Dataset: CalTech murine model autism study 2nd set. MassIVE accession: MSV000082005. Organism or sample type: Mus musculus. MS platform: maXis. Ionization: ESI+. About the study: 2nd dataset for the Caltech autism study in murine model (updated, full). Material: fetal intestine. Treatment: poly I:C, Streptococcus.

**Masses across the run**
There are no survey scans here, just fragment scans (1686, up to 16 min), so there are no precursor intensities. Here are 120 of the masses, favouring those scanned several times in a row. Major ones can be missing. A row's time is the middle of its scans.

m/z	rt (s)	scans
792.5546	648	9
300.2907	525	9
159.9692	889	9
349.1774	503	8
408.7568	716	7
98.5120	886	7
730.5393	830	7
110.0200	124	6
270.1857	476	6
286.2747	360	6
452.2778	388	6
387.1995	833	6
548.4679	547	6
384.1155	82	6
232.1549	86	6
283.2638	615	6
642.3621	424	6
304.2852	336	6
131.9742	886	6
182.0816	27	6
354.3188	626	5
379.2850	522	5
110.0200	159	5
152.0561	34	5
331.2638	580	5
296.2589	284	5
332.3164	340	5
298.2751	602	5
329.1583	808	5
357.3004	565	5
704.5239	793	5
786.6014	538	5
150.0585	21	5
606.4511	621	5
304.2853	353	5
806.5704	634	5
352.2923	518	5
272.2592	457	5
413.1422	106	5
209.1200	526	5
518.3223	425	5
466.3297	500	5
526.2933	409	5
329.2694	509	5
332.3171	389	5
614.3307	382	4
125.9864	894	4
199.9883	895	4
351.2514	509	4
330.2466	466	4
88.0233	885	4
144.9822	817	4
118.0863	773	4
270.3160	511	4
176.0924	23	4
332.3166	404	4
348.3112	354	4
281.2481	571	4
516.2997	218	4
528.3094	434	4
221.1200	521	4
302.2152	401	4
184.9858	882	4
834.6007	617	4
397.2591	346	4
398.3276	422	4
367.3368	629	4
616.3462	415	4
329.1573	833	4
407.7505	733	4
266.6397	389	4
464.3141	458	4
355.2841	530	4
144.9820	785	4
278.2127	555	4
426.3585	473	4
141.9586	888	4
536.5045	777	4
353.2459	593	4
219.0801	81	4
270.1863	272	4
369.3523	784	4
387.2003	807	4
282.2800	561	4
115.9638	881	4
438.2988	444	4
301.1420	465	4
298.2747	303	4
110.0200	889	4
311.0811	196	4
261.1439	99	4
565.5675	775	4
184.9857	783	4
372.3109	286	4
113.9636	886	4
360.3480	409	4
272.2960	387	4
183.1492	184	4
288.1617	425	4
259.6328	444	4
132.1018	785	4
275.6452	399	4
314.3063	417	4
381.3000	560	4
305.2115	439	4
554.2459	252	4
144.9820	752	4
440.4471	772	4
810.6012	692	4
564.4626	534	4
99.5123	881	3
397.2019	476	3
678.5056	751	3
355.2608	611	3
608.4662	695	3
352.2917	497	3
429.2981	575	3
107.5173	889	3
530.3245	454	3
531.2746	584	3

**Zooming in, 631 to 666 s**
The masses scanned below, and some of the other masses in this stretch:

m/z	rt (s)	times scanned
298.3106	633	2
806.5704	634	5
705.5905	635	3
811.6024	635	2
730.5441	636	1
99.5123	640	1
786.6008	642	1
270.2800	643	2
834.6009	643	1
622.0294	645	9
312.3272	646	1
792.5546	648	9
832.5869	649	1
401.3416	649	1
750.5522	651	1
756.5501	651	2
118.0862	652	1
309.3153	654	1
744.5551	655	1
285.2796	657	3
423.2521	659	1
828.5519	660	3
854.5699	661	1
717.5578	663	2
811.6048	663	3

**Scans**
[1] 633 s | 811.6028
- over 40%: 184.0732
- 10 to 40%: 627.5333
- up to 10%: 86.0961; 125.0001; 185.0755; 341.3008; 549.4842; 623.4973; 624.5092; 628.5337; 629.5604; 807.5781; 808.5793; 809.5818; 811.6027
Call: Tentatively the lipid PC 38:4 (C46H84NO8P, [M+H]+). The selected precursor is its M+1 isotope peak. Confidence 0.63.

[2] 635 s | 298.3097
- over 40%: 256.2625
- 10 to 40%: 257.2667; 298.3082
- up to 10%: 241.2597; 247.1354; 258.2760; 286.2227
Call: Likely formula C19H39NO ([M+H]+, ion C19H40NO+). This scan alone may not settle the call. Confidence 0.89.
Annotated peaks:
m/z 298.3082 C19H40NO+ (precursor)
m/z 256.2625 C16H34NO+ loss of C3H6

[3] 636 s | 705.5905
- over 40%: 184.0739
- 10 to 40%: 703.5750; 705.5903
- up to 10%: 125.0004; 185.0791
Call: The ion is C39H82N2O6P+. Confidence 1.00.
Annotated peaks:
m/z 705.5903 C39H82N2O6P+ (precursor)
m/z 184.0739 C5H15NO4P+
m/z 125.0004 C2H6O4P+

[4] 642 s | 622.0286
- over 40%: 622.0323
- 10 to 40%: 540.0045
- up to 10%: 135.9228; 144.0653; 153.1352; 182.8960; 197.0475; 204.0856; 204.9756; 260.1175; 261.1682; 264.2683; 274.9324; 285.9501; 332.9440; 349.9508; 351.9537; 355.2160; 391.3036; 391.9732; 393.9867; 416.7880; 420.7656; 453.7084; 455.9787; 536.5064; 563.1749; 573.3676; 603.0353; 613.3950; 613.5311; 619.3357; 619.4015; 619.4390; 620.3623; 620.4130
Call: By mass alone: 144.0653 C6H10NO3+.

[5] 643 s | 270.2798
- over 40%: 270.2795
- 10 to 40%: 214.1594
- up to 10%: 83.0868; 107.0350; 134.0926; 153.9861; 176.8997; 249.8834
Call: Best ion formula, uncertain: C17H36NO+. This scan alone may not settle the call.

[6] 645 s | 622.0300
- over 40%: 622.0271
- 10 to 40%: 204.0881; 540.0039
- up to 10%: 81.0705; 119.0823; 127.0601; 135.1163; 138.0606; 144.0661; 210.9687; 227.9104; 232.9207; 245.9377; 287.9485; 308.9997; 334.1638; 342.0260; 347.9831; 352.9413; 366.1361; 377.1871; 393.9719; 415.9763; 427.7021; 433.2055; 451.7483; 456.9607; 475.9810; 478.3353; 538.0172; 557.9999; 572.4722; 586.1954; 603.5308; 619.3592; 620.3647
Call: By mass alone: 135.1163 C10H15+.

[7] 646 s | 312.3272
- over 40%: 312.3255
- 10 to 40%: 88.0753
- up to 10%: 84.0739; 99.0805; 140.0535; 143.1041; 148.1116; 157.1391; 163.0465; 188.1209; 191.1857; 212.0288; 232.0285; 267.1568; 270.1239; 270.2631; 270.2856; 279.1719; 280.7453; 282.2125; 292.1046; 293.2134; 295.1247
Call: The ion is C20H42NO+. This scan alone may not settle the call.

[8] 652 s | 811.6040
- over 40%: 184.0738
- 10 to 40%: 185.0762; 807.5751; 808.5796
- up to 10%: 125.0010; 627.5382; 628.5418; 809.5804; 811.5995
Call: Probably PC 38:4, C46H84NO8P, as [M+H]+. The selected precursor is its M+1 isotope peak. Confidence 0.90.

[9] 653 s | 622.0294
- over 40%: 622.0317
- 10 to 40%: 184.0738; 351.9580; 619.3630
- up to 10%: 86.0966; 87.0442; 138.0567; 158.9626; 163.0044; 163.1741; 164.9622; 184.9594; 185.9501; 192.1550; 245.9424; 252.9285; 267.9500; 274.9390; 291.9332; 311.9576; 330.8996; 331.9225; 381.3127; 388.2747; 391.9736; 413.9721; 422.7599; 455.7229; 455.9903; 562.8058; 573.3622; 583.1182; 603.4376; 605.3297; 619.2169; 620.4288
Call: By mass alone: 87.0442 C4H7O2+, 86.0966 C5H12N+.

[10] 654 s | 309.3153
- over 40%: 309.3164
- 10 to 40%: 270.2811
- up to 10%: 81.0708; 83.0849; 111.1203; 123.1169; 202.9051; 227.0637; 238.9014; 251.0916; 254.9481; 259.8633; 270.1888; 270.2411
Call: Best ion formula, uncertain: C21H41O+. This ion alone may not settle the call.

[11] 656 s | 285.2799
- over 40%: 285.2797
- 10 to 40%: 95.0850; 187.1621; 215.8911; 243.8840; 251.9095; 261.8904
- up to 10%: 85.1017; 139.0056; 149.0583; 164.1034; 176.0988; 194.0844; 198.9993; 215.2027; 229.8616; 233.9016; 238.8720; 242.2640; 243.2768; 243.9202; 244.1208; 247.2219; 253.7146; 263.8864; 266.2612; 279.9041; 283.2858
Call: Best ion formula, uncertain: C18H37O2+. This scan alone may not settle the call.

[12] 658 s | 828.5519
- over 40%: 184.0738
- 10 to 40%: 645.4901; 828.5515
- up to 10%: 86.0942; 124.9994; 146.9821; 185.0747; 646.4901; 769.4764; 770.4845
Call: Best ion formula, uncertain: C46H80NNaO8P+. Confidence 0.63. Likely class: Glycerophospholipids.
Annotated peaks:
m/z 828.5515 C46H80NNaO8P+ (precursor)
m/z 769.4764 C43H71NaO8P+ loss of C3H9N
m/z 146.9821 C2H5NaO4P+

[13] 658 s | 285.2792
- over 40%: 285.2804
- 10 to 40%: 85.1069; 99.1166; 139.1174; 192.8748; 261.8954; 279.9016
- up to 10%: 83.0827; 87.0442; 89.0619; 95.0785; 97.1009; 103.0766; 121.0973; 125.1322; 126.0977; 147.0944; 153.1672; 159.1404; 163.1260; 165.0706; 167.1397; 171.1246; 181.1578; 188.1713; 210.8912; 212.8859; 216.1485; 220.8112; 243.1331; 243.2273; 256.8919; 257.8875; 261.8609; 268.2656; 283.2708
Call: Best ion formula, uncertain: C18H37O2+.

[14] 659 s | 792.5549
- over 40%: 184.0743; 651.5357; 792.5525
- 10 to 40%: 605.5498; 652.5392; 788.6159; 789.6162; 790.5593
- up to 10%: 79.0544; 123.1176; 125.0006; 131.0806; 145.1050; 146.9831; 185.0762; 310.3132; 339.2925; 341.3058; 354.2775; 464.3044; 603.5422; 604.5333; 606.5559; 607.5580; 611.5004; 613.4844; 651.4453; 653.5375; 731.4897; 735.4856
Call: The ion is C45H79NO8P+.

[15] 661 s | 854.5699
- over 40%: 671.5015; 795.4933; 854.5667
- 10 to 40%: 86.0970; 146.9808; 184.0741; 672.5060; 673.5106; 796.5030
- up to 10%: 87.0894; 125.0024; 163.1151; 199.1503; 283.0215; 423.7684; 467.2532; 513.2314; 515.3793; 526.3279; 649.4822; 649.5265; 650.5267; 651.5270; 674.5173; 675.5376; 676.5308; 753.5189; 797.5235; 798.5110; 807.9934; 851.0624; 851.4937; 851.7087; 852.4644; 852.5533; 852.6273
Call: Likely formula C48H82NO8P ([M+Na]+, ion C48H82NNaO8P+). Confidence 0.70. Likely class: Glycerophospholipids.
Annotated peaks:
m/z 854.5667 C48H82NNaO8P+ (precursor)
m/z 796.5030 C45H74NaO8P+•
m/z 795.4933 C45H73NaO8P+ loss of C3H9N
m/z 676.5308 C44H70NO4+
m/z 467.2532 C23H41NaO6P+
m/z 146.9808 C2H5NaO4P+
m/z 86.0970 C5H12N+

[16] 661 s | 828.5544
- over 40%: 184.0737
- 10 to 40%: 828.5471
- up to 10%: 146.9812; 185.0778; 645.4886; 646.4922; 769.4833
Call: Best ion formula, uncertain: C46H80NNaO8P+. Confidence 0.89. Likely class: Glycerophospholipids.
Annotated peaks:
m/z 828.5471 C46H80NNaO8P+ (precursor)
m/z 645.4886 C43H65O4+

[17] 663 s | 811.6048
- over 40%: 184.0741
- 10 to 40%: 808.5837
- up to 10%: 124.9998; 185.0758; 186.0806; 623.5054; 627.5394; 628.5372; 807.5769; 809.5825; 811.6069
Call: Lipid PC 38:4 (C46H84NO8P, [M+H]+); chains and positions are not fixed. The selected precursor is its M+1 isotope peak. Confidence 0.91.

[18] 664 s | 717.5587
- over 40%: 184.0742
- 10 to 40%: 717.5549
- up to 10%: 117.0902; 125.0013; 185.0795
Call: Best ion formula, uncertain: C39H78N2O7P+.
Annotated peaks:
m/z 717.5549 C39H78N2O7P+ (precursor)
m/z 184.0742 C5H15NO4P+

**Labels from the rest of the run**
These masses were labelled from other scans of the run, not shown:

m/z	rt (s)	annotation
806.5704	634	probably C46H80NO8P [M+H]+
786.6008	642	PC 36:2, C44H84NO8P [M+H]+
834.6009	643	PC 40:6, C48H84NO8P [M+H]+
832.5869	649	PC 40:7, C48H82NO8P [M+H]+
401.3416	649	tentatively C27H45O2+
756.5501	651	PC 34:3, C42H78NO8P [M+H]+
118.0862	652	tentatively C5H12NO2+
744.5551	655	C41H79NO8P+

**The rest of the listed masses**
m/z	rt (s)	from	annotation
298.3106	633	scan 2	probably C19H39NO [M+H]+
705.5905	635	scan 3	C39H82N2O6P+
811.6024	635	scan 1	perhaps an isotope peak of C46H85NO8P+
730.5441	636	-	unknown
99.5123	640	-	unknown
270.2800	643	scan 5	tentatively C17H36NO+
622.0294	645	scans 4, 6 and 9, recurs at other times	unknown (perhaps background, or a peak's tail)
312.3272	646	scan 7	probably C20H42NO+
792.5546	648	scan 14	probably C45H79NO8P+
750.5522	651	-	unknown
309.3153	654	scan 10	tentatively C21H41O+
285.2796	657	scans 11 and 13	tentatively C18H37O2+
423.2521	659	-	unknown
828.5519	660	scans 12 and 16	tentatively C46H80NNaO8P+
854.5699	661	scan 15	probably C48H82NO8P [M+Na]+
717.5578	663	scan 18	tentatively C39H78N2O7P+
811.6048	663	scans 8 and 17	perhaps an isotope peak of C46H85NO8P+